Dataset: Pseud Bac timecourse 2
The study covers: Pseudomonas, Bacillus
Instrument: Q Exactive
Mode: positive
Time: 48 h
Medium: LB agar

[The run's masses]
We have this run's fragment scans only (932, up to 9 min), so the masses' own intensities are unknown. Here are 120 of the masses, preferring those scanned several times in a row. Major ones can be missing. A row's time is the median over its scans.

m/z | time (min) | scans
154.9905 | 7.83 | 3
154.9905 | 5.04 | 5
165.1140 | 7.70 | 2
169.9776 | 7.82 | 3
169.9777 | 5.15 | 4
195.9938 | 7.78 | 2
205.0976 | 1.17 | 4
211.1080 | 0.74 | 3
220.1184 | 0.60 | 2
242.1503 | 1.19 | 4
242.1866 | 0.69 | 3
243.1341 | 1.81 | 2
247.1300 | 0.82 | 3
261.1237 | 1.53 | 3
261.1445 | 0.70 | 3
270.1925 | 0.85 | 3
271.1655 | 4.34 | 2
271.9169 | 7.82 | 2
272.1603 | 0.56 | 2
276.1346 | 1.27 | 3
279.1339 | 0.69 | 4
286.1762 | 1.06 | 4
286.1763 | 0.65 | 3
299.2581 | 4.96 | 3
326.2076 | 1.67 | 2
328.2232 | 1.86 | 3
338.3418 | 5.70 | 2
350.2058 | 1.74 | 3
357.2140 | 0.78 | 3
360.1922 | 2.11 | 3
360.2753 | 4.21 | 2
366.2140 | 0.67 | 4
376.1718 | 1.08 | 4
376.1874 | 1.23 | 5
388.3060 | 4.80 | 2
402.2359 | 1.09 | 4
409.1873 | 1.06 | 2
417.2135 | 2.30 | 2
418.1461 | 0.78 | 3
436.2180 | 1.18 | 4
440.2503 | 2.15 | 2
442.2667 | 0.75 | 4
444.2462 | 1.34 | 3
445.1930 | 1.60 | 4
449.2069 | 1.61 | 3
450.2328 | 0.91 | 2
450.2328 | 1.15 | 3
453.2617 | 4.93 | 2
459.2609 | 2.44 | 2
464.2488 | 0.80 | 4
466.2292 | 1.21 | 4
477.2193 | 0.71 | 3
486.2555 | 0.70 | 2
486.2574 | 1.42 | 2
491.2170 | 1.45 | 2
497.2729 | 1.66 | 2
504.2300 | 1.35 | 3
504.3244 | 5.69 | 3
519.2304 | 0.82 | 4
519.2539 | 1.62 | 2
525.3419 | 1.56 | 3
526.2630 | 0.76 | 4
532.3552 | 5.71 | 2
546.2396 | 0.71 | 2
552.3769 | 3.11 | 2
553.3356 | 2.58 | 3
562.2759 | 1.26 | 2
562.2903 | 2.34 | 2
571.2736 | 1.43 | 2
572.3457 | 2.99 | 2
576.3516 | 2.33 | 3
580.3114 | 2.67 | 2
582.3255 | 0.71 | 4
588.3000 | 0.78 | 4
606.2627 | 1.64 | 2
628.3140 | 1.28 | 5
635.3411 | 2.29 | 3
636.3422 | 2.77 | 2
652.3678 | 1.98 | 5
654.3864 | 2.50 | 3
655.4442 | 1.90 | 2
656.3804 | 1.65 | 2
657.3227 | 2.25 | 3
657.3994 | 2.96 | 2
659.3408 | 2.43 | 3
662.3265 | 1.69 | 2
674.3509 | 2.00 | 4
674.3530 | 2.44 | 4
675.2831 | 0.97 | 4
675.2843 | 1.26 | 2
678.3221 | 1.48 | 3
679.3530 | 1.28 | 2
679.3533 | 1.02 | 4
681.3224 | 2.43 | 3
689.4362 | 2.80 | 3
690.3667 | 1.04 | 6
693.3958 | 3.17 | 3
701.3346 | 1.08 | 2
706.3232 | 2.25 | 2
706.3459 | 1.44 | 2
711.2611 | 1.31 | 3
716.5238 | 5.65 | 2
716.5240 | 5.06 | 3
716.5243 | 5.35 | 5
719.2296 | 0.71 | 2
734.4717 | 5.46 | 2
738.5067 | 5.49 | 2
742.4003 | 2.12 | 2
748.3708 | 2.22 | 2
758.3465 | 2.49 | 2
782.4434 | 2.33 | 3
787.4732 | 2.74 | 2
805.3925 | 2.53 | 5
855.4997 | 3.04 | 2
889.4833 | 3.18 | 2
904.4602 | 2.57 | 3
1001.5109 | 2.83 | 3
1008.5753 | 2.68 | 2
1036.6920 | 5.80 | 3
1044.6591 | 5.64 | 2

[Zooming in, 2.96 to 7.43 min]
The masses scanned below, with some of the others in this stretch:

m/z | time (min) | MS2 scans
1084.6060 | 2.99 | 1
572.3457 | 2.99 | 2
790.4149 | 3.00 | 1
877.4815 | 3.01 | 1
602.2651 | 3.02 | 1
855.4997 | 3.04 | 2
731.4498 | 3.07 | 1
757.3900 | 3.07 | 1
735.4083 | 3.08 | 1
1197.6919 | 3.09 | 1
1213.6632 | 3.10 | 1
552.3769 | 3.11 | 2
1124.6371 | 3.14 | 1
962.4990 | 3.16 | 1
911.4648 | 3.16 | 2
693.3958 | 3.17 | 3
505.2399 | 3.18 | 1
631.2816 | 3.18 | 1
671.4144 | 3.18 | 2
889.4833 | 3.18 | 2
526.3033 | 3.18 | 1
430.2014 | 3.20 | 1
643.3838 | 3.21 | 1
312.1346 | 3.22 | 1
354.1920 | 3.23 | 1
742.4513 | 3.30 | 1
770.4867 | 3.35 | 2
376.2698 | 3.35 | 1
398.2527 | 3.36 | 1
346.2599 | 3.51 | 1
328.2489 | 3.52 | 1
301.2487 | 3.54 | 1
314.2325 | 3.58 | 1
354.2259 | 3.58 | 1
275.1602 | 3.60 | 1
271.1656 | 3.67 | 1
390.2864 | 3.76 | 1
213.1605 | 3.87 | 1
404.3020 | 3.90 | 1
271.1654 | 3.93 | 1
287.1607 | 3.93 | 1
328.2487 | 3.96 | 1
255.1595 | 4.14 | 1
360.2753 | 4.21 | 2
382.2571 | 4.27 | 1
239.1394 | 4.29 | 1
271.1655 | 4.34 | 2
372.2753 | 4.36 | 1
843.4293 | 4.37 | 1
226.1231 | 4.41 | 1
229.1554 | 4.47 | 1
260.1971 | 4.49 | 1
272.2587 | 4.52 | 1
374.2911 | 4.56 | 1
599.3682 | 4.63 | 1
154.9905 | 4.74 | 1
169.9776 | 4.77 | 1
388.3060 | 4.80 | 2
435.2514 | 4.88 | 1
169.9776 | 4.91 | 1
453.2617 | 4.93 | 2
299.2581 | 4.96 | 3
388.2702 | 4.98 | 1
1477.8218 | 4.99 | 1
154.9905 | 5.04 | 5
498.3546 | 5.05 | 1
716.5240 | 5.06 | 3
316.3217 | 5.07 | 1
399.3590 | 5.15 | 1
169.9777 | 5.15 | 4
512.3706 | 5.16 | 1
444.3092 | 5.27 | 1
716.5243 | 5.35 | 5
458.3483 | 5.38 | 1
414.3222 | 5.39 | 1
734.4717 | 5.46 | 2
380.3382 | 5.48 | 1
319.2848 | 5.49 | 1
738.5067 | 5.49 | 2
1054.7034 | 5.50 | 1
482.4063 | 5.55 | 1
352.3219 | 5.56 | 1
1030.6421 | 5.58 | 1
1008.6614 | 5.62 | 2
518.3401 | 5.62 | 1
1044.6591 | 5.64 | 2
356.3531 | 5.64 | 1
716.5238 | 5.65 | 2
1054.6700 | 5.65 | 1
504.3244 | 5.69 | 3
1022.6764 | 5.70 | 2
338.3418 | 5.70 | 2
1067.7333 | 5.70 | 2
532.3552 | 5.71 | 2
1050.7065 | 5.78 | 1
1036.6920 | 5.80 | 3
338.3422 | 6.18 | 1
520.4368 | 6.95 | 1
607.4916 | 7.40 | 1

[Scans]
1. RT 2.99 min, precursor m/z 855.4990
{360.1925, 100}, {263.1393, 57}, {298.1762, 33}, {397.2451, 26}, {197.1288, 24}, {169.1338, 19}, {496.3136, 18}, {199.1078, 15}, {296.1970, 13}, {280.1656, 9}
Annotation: [M+H]+ of C43H66N8O10; a weak lead is CC(C)C(NC(=O)C(NC(=O)C1CCCN1C(=O)C(N)C(C)O)C(C)C)C(=O)NC(C(=O)N1CCCC1C(=O)N1CCCC1C(=O)NC(Cc1ccccc1)C(=O)O)C(C)C or something close to it. (p = 0.64).
Fragment ions:
298.1762 C14H24N3O4+
296.1970 C15H26N3O3+
280.1656 C14H22N3O3+
263.1393 C14H19N2O3+
199.1078 C9H15N2O3+
197.1288 C10H17N2O2+
169.1338 C9H17N2O+

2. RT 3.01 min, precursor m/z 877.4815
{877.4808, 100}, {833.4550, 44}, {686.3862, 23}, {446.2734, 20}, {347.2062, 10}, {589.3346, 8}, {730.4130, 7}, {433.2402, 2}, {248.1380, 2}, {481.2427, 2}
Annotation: Appears at about the same time as scan 1, and together they fit one molecule, C43H66N8O10, as [M+H]+ there and [M+Na]+ here. That would make the ion C43H66N8NaO10+.
Structure candidates for C43H66N8O10 [M+Na]+, most likely first:
0.48 CC(C)C(NC(=O)C(NC(=O)C1CCCN1C(=O)C(N)C(C)O)C(C)C)C(=O)NC(C(=O)N1CCCC1C(=O)N1CCCC1C(=O)NC(Cc1ccccc1)C(=O)O)C(C)C
0.52 something else

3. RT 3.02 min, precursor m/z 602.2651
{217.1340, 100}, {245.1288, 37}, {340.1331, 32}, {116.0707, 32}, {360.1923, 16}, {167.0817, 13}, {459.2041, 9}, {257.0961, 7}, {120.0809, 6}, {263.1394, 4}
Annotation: Ion C29H40N5O7S+, likely [M+H]+ of C29H39N5O7S; structure open. (p = 1.00).
Structure candidates for C29H39N5O7S [M+H]+, most likely first:
0.22 CSCCC(NC(=O)C1CCC(=O)N1)C(=O)N1CCCC1C(=O)NC(Cc1ccccc1)C(=O)N1CCCC1C(=O)O (in silico)
0.78 something else
Fragment ions:
459.2041 C26H27N4O4+
340.1331 C15H22N3O4S+
263.1394 C14H19N2O3+
245.1288 C14H17N2O2+
217.1340 C13H17N2O+
167.0817 C8H11N2O2+
120.0809 C8H10N+
116.0707 C5H10NO2+

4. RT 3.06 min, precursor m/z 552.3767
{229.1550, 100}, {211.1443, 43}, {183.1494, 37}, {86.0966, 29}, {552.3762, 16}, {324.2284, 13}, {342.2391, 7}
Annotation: Ion C28H50N5O6+, likely [M+H]+ of C28H49N5O6; structure open. (p = 1.00). Likely class: Carboxylic acids and derivatives.
Structure candidates for C28H49N5O6 [M+H]+, most likely first:
0.33 CC(C)CC(N)C(=O)N1CCCC1C(=O)NC(CC(C)C)C(=O)N1CCCC1C(=O)NC(CC(C)C)C(=O)O
0.10 CCC(C)C(N)C(=O)N1CCCC1C(=O)NC(C(=O)N1CCCC1C(=O)NC(C(=O)O)C(C)CC)C(C)CC (in silico)
0.57 something else
Fragment ions:
552.3762 C28H50N5O6+ precursor
342.2391 C17H32N3O4+
324.2284 C17H30N3O3+
229.1550 C11H21N2O3+
211.1443 C11H19N2O2+
183.1494 C10H19N2O+
86.0966 C5H12N+

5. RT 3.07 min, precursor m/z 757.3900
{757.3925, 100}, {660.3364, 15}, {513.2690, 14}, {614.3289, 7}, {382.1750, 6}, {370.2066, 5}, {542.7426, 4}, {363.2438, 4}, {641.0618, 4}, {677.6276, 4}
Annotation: Ion C39H54N6NaO8+, likely [M+Na]+ of C39H54N6O8; structure open. This ion alone may not settle the call. (p = 0.93).
Fragment ions:
757.3925 C39H54N6NaO8+ precursor
660.3364 C34H47N5NaO7+ (C5H7NO lost)
370.2066 C14H29N5NaO5+
363.2438 C24H31N2O+

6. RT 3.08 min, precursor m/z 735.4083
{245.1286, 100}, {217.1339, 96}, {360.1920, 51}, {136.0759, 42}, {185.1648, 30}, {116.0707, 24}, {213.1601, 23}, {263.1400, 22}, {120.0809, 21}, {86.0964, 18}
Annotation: Elutes with scan 5, and together they fit one molecule, C39H54N6O8, as [M+Na]+ there and [M+H]+ here. [M+H]+ of C39H54N6O8; a weak lead is CC(C)CC(N)C(=O)NC(C(=O)NC(Cc1ccc(O)cc1)C(=O)N1CCCC1C(=O)NC(Cc1ccccc1)C(=O)N1CCCC1C(=O)O)C(C)C or something close to it. (p = 0.51). Likely class: Polypeptides.
Fragment ions:
360.1920 C19H26N3O4+
263.1400 C14H19N2O3+
245.1286 C14H17N2O2+
217.1339 C13H17N2O+
213.1601 C11H21N2O2+
185.1648 C10H21N2O+
136.0759 C8H10NO+
120.0809 C8H10N+
116.0707 C5H10NO2+
86.0964 C5H12N+

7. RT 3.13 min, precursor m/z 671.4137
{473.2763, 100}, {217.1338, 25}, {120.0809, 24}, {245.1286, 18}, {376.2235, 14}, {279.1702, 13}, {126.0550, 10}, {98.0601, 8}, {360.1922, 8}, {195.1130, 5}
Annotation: Ion C35H55N6O7+, likely [M+H]+ of C35H54N6O7; structure open. (p = 1.00).
Structure candidates for C35H54N6O7 [M+H]+, most likely first:
0.47 CC(C)CC(NC(=O)C(Cc1ccccc1)NC(=O)C1CCCN1C(=O)C1CCCN1C(=O)C(NC(=O)C(N)C(C)C)C(C)C)C(=O)O
0.03 CCC(C)C(NC(=O)C(Cc1ccccc1)NC(=O)C1CCCN1C(=O)C1CCCN1C(=O)C(NC(=O)C(N)C(C)C)C(C)C)C(=O)O (in silico)
0.50 something else
Fragment ions:
473.2763 C25H37N4O5+
376.2235 C20H30N3O4+
360.1922 C19H26N3O4+
279.1702 C15H23N2O3+
245.1286 C14H17N2O2+
217.1338 C13H17N2O+
195.1130 C10H15N2O2+
126.0550 C6H8NO2+
120.0809 C8H10N+
98.0601 C5H8NO+

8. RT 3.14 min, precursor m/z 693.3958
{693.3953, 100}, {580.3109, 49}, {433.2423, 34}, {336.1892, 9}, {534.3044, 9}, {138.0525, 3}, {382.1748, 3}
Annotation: Appears at about the same time as scan 7, and the two masses fit one molecule, C35H54N6O7, as [M+H]+ there and [M+Na]+ here. That would make the ion C35H54N6NaO7+.
Structure candidates for C35H54N6O7 [M+Na]+, most likely first:
0.45 CC(C)CC(NC(=O)C(Cc1ccccc1)NC(=O)C1CCCN1C(=O)C1CCCN1C(=O)C(NC(=O)C(N)C(C)C)C(C)C)C(=O)O
0.05 CCC(C)C(NC(=O)C(Cc1ccccc1)NC(=O)C1CCCN1C(=O)C1CCCN1C(=O)C(NC(=O)C(N)C(C)C)C(C)C)C(=O)O (in silico)
0.50 something else
Fragment ions:
693.3953 C35H54N6NaO7+ precursor
534.3044 C28H41N5NaO4+
138.0525 C5H9NNaO2+

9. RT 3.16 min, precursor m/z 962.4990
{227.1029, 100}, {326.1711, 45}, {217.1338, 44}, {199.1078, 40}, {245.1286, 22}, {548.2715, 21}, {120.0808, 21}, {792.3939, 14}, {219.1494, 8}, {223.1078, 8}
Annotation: Ion C48H68N9O12+, likely [M+H]+ of C48H67N9O12; structure open. (p = 0.93).
Structure candidates for C48H67N9O12 [M+H]+, most likely first:
0.11 CC(NC(=O)C(N)C(C)C)C(=O)N1CCCC1C(=O)NC(Cc1ccccc1)C(=O)N1CCCC1C(=O)NC(CCC(=O)O)C(=O)NC(C(=O)NC(Cc1ccccc1)C(=O)NCC(=O)O)C(C)C (in silico)
0.89 something else
Fragment ions:
326.1711 C15H24N3O5+
245.1286 C14H17N2O2+
227.1029 C10H15N2O4+
223.1078 C11H15N2O3+
219.1494 C13H19N2O+
217.1338 C13H17N2O+
199.1078 C9H15N2O3+
120.0808 C8H10N+

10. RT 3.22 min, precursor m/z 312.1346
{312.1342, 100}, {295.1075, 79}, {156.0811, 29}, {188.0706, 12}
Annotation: Ion C17H18N3O3+, likely [M+H]+ of C17H17N3O3; structure open. (p = 0.84).
Fragment ions:
312.1342 C17H18N3O3+ precursor
295.1075 C17H15N2O3+ (NH3 lost)
188.0706 C11H10NO2+
156.0811 C11H10N+

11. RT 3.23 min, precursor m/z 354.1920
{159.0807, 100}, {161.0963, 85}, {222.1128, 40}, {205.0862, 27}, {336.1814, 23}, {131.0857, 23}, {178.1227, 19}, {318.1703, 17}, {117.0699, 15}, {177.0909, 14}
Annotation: Ion C18H28NO6+, likely [M+H]+ of C18H27NO6; structure open. (p = 0.76).
Fragment ions:
336.1814 C18H26NO5+ (H2O lost)
318.1703 C18H24NO4+ (2 H2O lost)
222.1128 C12H16NO3+
205.0862 C12H13O3+
178.1227 C11H16NO+
177.0909 C11H13O2+
161.0963 C11H13O+
159.0807 C11H11O+
131.0857 C10H11+
117.0699 C9H9+

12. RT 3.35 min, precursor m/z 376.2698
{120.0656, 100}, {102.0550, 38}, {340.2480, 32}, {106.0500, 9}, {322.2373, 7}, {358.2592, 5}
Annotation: Ion C19H38NO6+, likely [M+H]+ of C19H37NO6; structure open. (p = 0.96).
Fragment ions:
358.2592 C19H36NO5+ (H2O lost)
340.2480 C19H34NO4+ (2 H2O lost)
322.2373 C19H32NO3+ (3 H2O lost)
120.0656 C4H10NO3+
106.0500 C3H8NO3+
102.0550 C4H8NO2+

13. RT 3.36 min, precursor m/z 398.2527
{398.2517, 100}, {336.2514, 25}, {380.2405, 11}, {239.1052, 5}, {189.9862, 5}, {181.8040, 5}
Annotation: Appears at about the same time as scan 12, and the two masses fit one molecule, C19H37NO6, as [M+H]+ there and [M+Na]+ here. So this ion is probably C19H37NNaO6+.
Fragment ions:
398.2517 C19H37NNaO6+ precursor
380.2405 C19H35NNaO5+ (H2O lost)
336.2514 C18H35NNaO3+ (CH2O3 lost)

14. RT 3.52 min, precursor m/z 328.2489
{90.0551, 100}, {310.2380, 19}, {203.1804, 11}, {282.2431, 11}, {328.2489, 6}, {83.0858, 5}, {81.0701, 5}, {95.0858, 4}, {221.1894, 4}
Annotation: Level 3: related to the [M+H]+ ion of 3-hydroxydecanoyl alanine, CCCCCCCC(O)CC(=O)NC(C)C(=O)O, with +C5H8 (+68.0626 Da). Likely C18H33NO4, observed as [M+H]+. The formula is firmer than the structure.
Fragment ions:
328.2489 C18H34NO4+ precursor
310.2380 C18H32NO3+ (H2O lost)
282.2431 C17H32NO2+ (CH2O2 lost)
221.1894 C15H25O+
203.1804 C15H23+
95.0858 C7H11+
90.0551 C3H8NO2+
83.0858 C6H11+
81.0701 C6H9+

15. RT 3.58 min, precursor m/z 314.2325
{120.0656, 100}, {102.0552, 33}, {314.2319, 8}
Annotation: Ion formula C17H32NO4+; adduct and structure open. (p = 1.00).
Fragment ions:
314.2319 C17H32NO4+ precursor
120.0656 C4H10NO3+
102.0552 C4H8NO2+

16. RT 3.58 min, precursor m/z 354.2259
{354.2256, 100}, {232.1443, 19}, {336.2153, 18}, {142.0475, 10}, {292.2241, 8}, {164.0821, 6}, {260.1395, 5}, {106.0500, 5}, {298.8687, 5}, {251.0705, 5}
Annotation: Best ion formula, uncertain: C17H33NNaO5+. (p = 0.65).
Fragment ions:
354.2256 C17H33NNaO5+ precursor
336.2153 C17H31NNaO4+ (H2O lost)
292.2241 C16H31NNaO2+ (CH2O3 lost)
142.0475 C4H9NNaO3+
106.0500 C3H8NO3+

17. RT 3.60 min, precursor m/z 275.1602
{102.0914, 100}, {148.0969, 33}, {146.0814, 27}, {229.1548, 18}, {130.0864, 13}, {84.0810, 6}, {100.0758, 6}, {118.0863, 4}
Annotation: Ion C12H23N2O5+, likely [M+H]+ of C12H22N2O5; structure open. (p = 0.92). Likely class: Carboxylic acids and derivatives.
Fragment ions:
229.1548 C11H21N2O3+ (CH2O2 lost)
148.0969 C6H14NO3+
146.0814 C6H12NO3+
130.0864 C6H12NO2+
118.0863 C5H12NO2+
102.0914 C5H12NO+
100.0758 C5H10NO+
84.0810 C5H10N+

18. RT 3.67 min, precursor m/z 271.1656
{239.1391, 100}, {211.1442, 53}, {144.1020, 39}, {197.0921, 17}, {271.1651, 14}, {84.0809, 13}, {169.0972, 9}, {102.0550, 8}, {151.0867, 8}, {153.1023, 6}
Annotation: Ion C13H23N2O4+, likely [M+H]+ of C13H22N2O4; structure open. (p = 0.91).
Fragment ions:
271.1651 C13H23N2O4+ precursor
239.1391 C12H19N2O3+ (CH4O lost)
211.1442 C11H19N2O2+ (C2H4O2 lost)
197.0921 C9H13N2O3+ (C4H10O lost)
169.0972 C8H13N2O2+
153.1023 C8H13N2O+
151.0867 C8H11N2O+
144.1020 C7H14NO2+
102.0550 C4H8NO2+
84.0809 C5H10N+

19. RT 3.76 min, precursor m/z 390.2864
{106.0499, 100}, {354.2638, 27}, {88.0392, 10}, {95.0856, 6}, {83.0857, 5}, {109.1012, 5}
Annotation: Ion C20H40NO6+, likely [M+H]+ of C20H39NO6; structure open. (p = 0.99).
Fragment ions:
354.2638 C20H36NO4+ (2 H2O lost)
109.1012 C8H13+
106.0499 C3H8NO3+
95.0856 C7H11+
88.0392 C3H6NO2+
83.0857 C6H11+

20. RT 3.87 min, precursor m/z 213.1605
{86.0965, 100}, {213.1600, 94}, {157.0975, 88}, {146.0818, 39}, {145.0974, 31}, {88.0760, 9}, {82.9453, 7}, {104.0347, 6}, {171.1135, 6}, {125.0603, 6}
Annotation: Ion formula C11H21N2O2+; adduct and structure open. (p = 0.97).
Fragment ions:
213.1600 C11H21N2O2+ precursor
171.1135 C8H15N2O2+ (C3H6 lost)
157.0975 C7H13N2O2+ (C4H8 lost)
145.0974 C6H13N2O2+ (C5H8 lost)
125.0603 C7H9O2+ (C4H12N2 lost)
88.0760 C4H10NO+
86.0965 C5H12N+

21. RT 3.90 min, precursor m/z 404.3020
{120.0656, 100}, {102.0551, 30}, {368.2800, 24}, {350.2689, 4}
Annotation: Ion C21H42NO6+, likely [M+H]+ of C21H41NO6; structure open. (p = 0.87).
Fragment ions:
368.2800 C21H38NO4+ (2 H2O lost)
350.2689 C21H36NO3+ (3 H2O lost)
120.0656 C4H10NO3+
102.0551 C4H8NO2+

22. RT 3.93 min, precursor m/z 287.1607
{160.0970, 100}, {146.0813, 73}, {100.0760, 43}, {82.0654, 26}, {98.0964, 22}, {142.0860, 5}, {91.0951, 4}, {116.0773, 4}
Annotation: Ion C13H23N2O5+, likely [M+H]+ of C13H22N2O5; structure open. (p = 0.88).
Fragment ions:
160.0970 C7H14NO3+
146.0813 C6H12NO3+
142.0860 C7H12NO2+
100.0760 C5H10NO+
98.0964 C6H12N+
82.0654 C5H8N+

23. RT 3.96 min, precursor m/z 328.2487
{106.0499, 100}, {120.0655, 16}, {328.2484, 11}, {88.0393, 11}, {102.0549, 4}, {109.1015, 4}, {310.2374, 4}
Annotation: Ion C18H34NO4+, likely [M+H]+ of C18H33NO4; structure open. (p = 0.96).
Fragment ions:
328.2484 C18H34NO4+ precursor
310.2374 C18H32NO3+ (H2O lost)
120.0655 C4H10NO3+
109.1015 C8H13+
106.0499 C3H8NO3+
102.0549 C4H8NO2+
88.0393 C3H6NO2+

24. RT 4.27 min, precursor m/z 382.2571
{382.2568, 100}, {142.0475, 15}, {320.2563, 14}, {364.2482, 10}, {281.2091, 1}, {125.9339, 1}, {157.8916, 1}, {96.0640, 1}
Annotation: Ion C19H37NNaO5+, likely [M+Na]+ of C19H37NO5; structure open. (p = 1.00). Likely class: Carboxylic acids and derivatives.
Structure candidates for C19H37NO5 [M+Na]+, most likely first:
0.14 CCCCCCCCCCCCC(O)CC(=O)NC(C(=O)O)C(C)O (in silico)
0.86 something else
Fragment ions:
382.2568 C19H37NNaO5+ precursor
320.2563 C18H35NNaO2+ (CH2O3 lost)
281.2091 C15H30NaO3+
142.0475 C4H9NNaO3+

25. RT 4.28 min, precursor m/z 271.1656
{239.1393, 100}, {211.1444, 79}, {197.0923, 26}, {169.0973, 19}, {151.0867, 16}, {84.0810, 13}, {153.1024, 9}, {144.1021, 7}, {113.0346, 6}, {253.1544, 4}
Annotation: Ion C13H23N2O4+, likely [M+H]+ of C13H22N2O4; structure open. (p = 0.91).
Fragment ions:
253.1544 C13H21N2O3+ (H2O lost)
239.1393 C12H19N2O3+ (CH4O lost)
211.1444 C11H19N2O2+ (C2H4O2 lost)
197.0923 C9H13N2O3+ (C4H10O lost)
169.0973 C8H13N2O2+
153.1024 C8H13N2O+
151.0867 C8H11N2O+
144.1021 C7H14NO2+
113.0346 C4H5N2O2+
84.0810 C5H10N+

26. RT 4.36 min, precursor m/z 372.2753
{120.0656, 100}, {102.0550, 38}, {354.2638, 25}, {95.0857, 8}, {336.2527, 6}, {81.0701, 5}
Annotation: Ion C20H38NO5+, likely [M+H]+ of C20H37NO5; structure open. (p = 0.99). Likely class: Carboxylic acids and derivatives.
Structure candidates for C20H37NO5 [M+H]+, most likely first:
0.05 CCCCCCCCC(=O)CCCCCCC(=O)NC(C(=O)O)C(C)O (in silico)
0.95 something else
Fragment ions:
354.2638 C20H36NO4+ (H2O lost)
336.2527 C20H34NO3+ (2 H2O lost)
120.0656 C4H10NO3+
102.0550 C4H8NO2+
95.0857 C7H11+
81.0701 C6H9+

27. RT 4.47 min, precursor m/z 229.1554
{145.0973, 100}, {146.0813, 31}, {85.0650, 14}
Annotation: Best ion formula, uncertain: C11H21N2O3+. (p = 0.84).
Structure candidates for C11H20N2O3 [M+H]+, most likely first:
0.35 Oximoaspergillimide, CC(C)CC(=O)NC(=O)C(CC(C)C)=NO
0.65 something else
Fragment ions:
146.0813 C6H12NO3+ (C5H9N lost)
145.0973 C6H13N2O2+ (C5H8O lost)
85.0650 C5H9O+

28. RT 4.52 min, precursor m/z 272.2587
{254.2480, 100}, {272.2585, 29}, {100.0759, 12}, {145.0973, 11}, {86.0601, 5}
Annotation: Ion C16H34NO2+, likely [M+H]+ of C16H33NO2; structure open. (p = 0.79).
Structure candidates for C16H33NO2 [M+H]+, most likely first:
0.11 CCCCCCCCCCCCN1CCOC(O)C1 (in silico)
0.89 something else
Fragment ions:
272.2585 C16H34NO2+ precursor
254.2480 C16H32NO+ (H2O lost)
100.0759 C5H10NO+
86.0601 C4H8NO+

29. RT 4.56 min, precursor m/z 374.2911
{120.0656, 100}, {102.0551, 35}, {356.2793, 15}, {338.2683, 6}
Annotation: Ion C20H40NO5+, likely [M+H]+ of C20H39NO5; structure open. (p = 0.99).
Fragment ions:
356.2793 C20H38NO4+ (H2O lost)
338.2683 C20H36NO3+ (2 H2O lost)
120.0656 C4H10NO3+
102.0551 C4H8NO2+

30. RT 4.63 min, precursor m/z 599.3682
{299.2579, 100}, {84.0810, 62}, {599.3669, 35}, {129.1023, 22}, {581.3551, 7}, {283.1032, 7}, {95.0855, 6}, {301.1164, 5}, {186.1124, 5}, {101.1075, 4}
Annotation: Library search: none. Ranked ion formulas (unconfirmed): C29H51N4O9+ 0.24; C32H52N2NaO7+ 0.10. Fragments with one fitting formula: 129.1023 C6H13N2O+, 95.0855 C7H11+, 84.0810 C5H10N+. Possible markers: 84.0810 (lysine or pipecolate immonium).

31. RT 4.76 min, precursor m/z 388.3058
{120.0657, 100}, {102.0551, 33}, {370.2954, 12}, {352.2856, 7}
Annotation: Ion C21H42NO5+, likely [M+H]+ of C21H41NO5; structure open. (p = 1.00). Likely class: Carboxylic acids and derivatives.
Fragment ions:
370.2954 C21H40NO4+ (H2O lost)
352.2856 C21H38NO3+ (2 H2O lost)
120.0657 C4H10NO3+
102.0551 C4H8NO2+

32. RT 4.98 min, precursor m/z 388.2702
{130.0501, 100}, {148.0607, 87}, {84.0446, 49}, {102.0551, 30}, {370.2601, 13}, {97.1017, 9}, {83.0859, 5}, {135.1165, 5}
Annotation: Ion C20H38NO6+, likely [M+H]+ of C20H37NO6; structure open. (p = 0.99).
Fragment ions:
370.2601 C20H36NO5+ (H2O lost)
148.0607 C5H10NO4+
135.1165 C10H15+
130.0501 C5H8NO3+
102.0551 C4H8NO2+
97.1017 C7H13+
84.0446 C4H6NO+
83.0859 C6H11+

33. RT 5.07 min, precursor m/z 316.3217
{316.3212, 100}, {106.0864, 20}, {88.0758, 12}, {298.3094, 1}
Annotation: Ion formula C19H42NO2+; adduct and structure open. (p = 1.00).
Fragment ions:
316.3212 C19H42NO2+ precursor
298.3094 C19H40NO+ (H2O lost)

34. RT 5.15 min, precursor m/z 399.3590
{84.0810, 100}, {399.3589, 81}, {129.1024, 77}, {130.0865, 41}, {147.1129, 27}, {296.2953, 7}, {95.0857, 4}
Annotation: Putatively Lys-C17:0 (C23H46N2O3, [M+H]+): CCCCCCCCCCCCCCCCC(=O)NC(CCCCN)C(=O)O The spectrum does not place double bonds or branches.
Fragment ions:
399.3589 C23H47N2O3+ precursor
296.2953 C19H38NO+
147.1129 C6H15N2O2+
130.0865 C6H12NO2+
129.1024 C6H13N2O+
95.0857 C7H11+
84.0810 C5H10N+

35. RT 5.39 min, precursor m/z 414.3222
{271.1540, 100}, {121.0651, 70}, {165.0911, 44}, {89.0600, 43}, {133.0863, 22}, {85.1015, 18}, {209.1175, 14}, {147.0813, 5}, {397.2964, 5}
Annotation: Ion formula C23H44NO5+; adduct and structure open. (p = 1.00).
Fragment ions:
397.2964 C23H41O5+ (NH3 lost)
271.1540 C14H23O5+
209.1175 C12H17O3+
165.0911 C10H13O2+
147.0813 C10H11O+
121.0651 C8H9O+
85.1015 C6H13+

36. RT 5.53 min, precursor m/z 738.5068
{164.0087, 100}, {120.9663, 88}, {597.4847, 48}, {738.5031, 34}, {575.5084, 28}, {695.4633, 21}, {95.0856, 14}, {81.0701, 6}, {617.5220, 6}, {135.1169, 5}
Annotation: Ion C39H74NNaO8P+, likely [M+Na]+ of C39H74NO8P; structure open. (p = 0.96). Likely class: Glycerophospholipids.
Fragment ions:
738.5031 C39H74NNaO8P+ precursor
695.4633 C37H69NaO8P+ (C2H5N lost)
597.4847 C37H66NaO4+
164.0087 C2H8NNaO4P+
135.1169 C10H15+
95.0856 C7H11+
81.0701 C6H9+

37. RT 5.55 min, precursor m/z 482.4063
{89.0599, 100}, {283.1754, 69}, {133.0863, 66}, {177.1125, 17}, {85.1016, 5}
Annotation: Ion C25H56NO7+, likely [M+NH4]+ of C25H52O7; structure open. (p = 0.93).
Structure candidates for C25H52O7 [M+NH4]+, most likely first:
0.28 CCCCCCCCCCCCCOCCOCCOCCOCCOCCOCCO
0.06 CCCCCCCCCCCC(C)OCCOCCOCCOCCOCCOCCO (in silico)
0.66 something else
Fragment ions:
283.1754 C12H27O7+
85.1016 C6H13+

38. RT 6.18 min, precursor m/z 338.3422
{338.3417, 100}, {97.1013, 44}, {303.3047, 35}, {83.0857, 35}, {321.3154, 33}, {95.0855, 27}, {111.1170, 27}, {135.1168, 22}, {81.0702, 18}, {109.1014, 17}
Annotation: Ion C22H44NO+, likely [M+H]+ of C22H43NO; structure open. (p = 0.96).
Fragment ions:
338.3417 C22H44NO+ precursor
321.3154 C22H41O+ (NH3 lost)
303.3047 C22H39+ (H2O + NH3 lost)
135.1168 C10H15+
111.1170 C8H15+
109.1014 C8H13+
97.1013 C7H13+
95.0855 C7H11+
83.0857 C6H11+
81.0702 C6H9+

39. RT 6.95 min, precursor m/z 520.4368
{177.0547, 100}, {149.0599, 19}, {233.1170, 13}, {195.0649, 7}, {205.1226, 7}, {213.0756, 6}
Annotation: Ion C32H58NO4+, likely [M+NH4]+ of C32H54O4; structure open. (p = 0.93).
Fragment ions:
233.1170 C14H17O3+
205.1226 C13H17O2+
195.0649 C10H11O4+
177.0547 C10H9O3+
149.0599 C9H9O2+

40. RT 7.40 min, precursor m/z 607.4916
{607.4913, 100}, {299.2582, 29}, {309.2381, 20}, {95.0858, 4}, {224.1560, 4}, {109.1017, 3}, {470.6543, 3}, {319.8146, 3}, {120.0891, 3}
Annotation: Ion C35H68NaO6+, likely [M+Na]+ of C35H68O6; structure open. (p = 0.81).
Fragment ions:
607.4913 C35H68NaO6+ precursor
299.2582 C18H35O3+
224.1560 C17H20+•
109.1017 C8H13+
95.0858 C7H11+

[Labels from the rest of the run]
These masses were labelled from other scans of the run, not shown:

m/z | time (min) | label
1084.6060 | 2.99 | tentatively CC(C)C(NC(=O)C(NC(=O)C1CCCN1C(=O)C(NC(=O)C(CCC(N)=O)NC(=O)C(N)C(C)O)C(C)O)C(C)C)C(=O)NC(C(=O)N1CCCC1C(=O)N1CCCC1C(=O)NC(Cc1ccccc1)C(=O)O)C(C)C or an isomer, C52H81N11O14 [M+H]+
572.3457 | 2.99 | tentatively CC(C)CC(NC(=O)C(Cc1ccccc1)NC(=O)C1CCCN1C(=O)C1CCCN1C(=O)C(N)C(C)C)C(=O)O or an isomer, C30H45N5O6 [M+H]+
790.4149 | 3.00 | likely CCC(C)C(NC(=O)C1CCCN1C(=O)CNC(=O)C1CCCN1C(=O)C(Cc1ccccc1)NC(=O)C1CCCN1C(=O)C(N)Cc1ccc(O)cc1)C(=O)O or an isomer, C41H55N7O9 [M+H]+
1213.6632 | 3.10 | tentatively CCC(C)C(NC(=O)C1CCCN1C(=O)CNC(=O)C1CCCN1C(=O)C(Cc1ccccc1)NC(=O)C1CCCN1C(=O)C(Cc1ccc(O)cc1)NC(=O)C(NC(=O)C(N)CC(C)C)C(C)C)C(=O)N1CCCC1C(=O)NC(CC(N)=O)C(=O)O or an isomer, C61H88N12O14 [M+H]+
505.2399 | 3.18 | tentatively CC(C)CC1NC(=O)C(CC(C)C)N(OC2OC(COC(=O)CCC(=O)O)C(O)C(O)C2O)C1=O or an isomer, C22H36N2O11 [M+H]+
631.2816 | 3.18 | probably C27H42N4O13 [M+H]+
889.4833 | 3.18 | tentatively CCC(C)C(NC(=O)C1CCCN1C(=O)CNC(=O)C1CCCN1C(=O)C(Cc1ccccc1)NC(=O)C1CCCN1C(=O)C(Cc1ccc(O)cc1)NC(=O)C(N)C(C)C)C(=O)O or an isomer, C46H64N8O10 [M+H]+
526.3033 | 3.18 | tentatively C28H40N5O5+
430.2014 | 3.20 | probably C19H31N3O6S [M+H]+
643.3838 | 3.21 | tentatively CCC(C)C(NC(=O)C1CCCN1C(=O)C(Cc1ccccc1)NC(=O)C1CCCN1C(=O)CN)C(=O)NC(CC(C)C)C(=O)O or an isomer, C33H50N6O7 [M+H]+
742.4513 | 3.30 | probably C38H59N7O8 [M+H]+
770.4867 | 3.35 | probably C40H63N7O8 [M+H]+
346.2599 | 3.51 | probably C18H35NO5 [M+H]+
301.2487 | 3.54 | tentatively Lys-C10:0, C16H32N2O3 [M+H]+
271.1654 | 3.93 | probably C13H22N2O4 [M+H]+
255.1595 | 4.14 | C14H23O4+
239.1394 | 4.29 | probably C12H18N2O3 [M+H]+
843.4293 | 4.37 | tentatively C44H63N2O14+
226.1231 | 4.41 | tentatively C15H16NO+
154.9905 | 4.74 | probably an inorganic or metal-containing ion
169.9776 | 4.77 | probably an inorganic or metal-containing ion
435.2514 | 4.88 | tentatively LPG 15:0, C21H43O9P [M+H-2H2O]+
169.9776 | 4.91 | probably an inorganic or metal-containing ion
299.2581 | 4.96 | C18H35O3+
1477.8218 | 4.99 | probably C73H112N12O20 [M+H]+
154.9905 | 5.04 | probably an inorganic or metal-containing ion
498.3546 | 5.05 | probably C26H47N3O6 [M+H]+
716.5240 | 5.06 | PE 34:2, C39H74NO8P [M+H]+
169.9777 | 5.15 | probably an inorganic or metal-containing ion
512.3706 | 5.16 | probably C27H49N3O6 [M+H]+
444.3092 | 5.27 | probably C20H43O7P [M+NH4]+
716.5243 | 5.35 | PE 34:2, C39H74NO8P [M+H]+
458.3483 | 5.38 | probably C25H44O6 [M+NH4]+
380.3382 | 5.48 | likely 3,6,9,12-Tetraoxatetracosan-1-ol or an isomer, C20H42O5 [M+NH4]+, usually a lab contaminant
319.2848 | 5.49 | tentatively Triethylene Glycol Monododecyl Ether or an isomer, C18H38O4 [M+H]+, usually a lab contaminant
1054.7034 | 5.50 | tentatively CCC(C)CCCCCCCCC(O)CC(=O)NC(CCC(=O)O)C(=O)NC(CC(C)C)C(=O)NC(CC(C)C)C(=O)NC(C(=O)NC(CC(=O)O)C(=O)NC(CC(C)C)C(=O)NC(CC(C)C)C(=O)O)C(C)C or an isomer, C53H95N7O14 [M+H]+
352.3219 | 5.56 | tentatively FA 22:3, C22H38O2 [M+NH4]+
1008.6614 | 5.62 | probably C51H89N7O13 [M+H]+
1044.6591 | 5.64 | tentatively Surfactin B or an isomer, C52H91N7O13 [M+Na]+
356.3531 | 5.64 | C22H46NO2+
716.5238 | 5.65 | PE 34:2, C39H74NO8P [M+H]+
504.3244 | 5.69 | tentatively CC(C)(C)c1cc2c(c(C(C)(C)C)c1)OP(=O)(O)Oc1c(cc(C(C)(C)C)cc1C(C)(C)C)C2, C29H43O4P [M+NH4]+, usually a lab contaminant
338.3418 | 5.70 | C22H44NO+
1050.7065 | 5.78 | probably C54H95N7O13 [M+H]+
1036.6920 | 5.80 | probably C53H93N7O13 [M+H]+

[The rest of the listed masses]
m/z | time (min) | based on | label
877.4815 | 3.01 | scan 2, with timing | probably [M+Na]+ of the molecule that gives 855.4997 (C43H66N8O10)
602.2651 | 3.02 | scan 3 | probably C29H39N5O7S [M+H]+
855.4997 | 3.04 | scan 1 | tentatively CC(C)C(NC(=O)C(NC(=O)C1CCCN1C(=O)C(N)C(C)O)C(C)C)C(=O)NC(C(=O)N1CCCC1C(=O)N1CCCC1C(=O)NC(Cc1ccccc1)C(=O)O)C(C)C or an isomer, C43H66N8O10 [M+H]+
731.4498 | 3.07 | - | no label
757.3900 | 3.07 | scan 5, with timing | probably [M+Na]+ of the molecule that gives 735.4083 (C39H54N6O8)
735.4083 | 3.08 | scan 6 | tentatively CC(C)CC(N)C(=O)NC(C(=O)NC(Cc1ccc(O)cc1)C(=O)N1CCCC1C(=O)NC(Cc1ccccc1)C(=O)N1CCCC1C(=O)O)C(C)C or an isomer, C39H54N6O8 [M+H]+
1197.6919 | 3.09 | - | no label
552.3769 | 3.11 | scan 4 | probably C28H49N5O6 [M+H]+
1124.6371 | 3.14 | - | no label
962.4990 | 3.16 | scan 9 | probably C48H67N9O12 [M+H]+
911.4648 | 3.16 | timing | probably [M+Na]+ of the molecule that gives 889.4833 (C46H64N8O10)
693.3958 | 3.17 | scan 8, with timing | probably [M+Na]+ of the molecule that gives 671.4144 (C35H54N6O7)
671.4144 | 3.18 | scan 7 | probably C35H54N6O7 [M+H]+
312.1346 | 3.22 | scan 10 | probably C17H17N3O3 [M+H]+
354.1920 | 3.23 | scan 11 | probably C18H27NO6 [M+H]+
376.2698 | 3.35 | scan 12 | probably C19H37NO6 [M+H]+
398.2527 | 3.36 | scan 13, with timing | probably [M+Na]+ of the molecule that gives 376.2698 (C19H37NO6)
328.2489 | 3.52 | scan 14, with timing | probably [M+H-H2O]+ of the molecule that gives 346.2599 (C18H35NO5)
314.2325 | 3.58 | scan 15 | C17H32NO4+
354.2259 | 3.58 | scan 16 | tentatively C17H33NNaO5+
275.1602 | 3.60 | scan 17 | probably C12H22N2O5 [M+H]+
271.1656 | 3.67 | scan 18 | probably C13H22N2O4 [M+H]+
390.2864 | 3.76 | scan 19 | probably C20H39NO6 [M+H]+
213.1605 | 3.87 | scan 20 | C11H21N2O2+
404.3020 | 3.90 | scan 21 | probably C21H41NO6 [M+H]+
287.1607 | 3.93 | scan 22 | probably C13H22N2O5 [M+H]+
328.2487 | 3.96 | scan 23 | probably C18H33NO4 [M+H]+
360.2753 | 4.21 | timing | probably [M+H]+ of the molecule that gives 382.2571 (C19H37NO5)
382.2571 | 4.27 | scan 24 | probably C19H37NO5 [M+Na]+
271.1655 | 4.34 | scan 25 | probably C13H22N2O4 [M+H]+
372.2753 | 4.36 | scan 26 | probably C20H37NO5 [M+H]+
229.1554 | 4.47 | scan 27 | tentatively C11H21N2O3+
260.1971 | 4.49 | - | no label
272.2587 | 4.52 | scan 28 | probably C16H33NO2 [M+H]+
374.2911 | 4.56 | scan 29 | probably C20H39NO5 [M+H]+
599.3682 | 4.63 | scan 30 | no label
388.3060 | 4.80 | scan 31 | probably C21H41NO5 [M+H]+
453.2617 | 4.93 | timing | probably [M+H-H2O]+ of the molecule that gives 435.2514 (tentatively LPG 15:0)
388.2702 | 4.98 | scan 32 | probably C20H37NO6 [M+H]+
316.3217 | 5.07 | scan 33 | C19H42NO2+
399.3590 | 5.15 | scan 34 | putatively Lys-C17:0 or an isomer, C23H46N2O3 [M+H]+
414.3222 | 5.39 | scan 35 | C23H44NO5+
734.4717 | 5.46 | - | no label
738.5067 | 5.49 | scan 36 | probably C39H74NO8P [M+Na]+
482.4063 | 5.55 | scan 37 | probably C25H52O7 [M+NH4]+
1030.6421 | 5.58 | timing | probably [M+Na]+ of the molecule that gives 1008.6614 (C51H89N7O13)
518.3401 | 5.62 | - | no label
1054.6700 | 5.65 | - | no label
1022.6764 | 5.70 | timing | probably [M+H]+ of the molecule that gives 1044.6591 (tentatively Surfactin B or an isomer)
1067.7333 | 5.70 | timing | probably [M+NH4]+ of the molecule that gives 1050.7065 (C54H95N7O13)
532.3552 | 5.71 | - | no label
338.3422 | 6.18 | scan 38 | probably C22H43NO [M+H]+
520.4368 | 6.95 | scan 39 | probably C32H54O4 [M+NH4]+
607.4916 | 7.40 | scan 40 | probably C35H68O6 [M+Na]+

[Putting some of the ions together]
- At 3.04 min, 2 masses probably come from one molecule, tentatively CC(C)C(NC(=O)C(NC(=O)C1CCCN1C(=O)C(N)C(C)O)C(C)C)C(=O)NC(C(=O)N1CCCC1C(=O)N1CCCC1C(=O)NC(Cc1ccccc1)C(=O)O)C(C)C or an isomer (C43H66N8O10): 855.4997 [M+H]+ and 877.4815 [M+Na]+.
- At 3.08 min, 2 masses probably come from one molecule, tentatively CC(C)CC(N)C(=O)NC(C(=O)NC(Cc1ccc(O)cc1)C(=O)N1CCCC1C(=O)NC(Cc1ccccc1)C(=O)N1CCCC1C(=O)O)C(C)C or an isomer (C39H54N6O8): 735.4083 [M+H]+ and 757.3900 [M+Na]+.
- At 3.18 min, 2 masses probably come from one molecule, C35H54N6O7: 671.4144 [M+H]+ and 693.3958 [M+Na]+.
- At 3.18 min, 2 masses probably come from one molecule, tentatively CCC(C)C(NC(=O)C1CCCN1C(=O)CNC(=O)C1CCCN1C(=O)C(Cc1ccccc1)NC(=O)C1CCCN1C(=O)C(Cc1ccc(O)cc1)NC(=O)C(N)C(C)C)C(=O)O or an isomer (C46H64N8O10): 889.4833 [M+H]+ and 911.4648 [M+Na]+.
- At 3.35 min, 2 masses probably come from one molecule, C19H37NO6: 376.2698 [M+H]+ and 398.2527 [M+Na]+.
- At 3.51 min, 2 masses probably come from one molecule, C18H35NO5: 346.2599 [M+H]+ and 328.2489 [M+H-H2O]+.
- At 4.27 min, 2 masses probably come from one molecule, C19H37NO5: 382.2571 [M+Na]+ and 360.2753 [M+H]+.
- At 4.88 min, 2 masses probably come from one molecule, tentatively LPG 15:0 (C21H43O9P): 435.2514 [M+H-2H2O]+ and 453.2617 [M+H-H2O]+.
- At 5.62 min, 2 masses probably come from one molecule, C51H89N7O13: 1008.6614 [M+H]+ and 1030.6421 [M+Na]+.
- At 5.64 min, 2 masses probably come from one molecule, tentatively Surfactin B or an isomer (C52H91N7O13): 1044.6591 [M+Na]+ and 1022.6764 [M+H]+.
- At 5.78 min, 2 masses probably come from one molecule, C54H95N7O13: 1050.7065 [M+H]+ and 1067.7333 [M+NH4]+.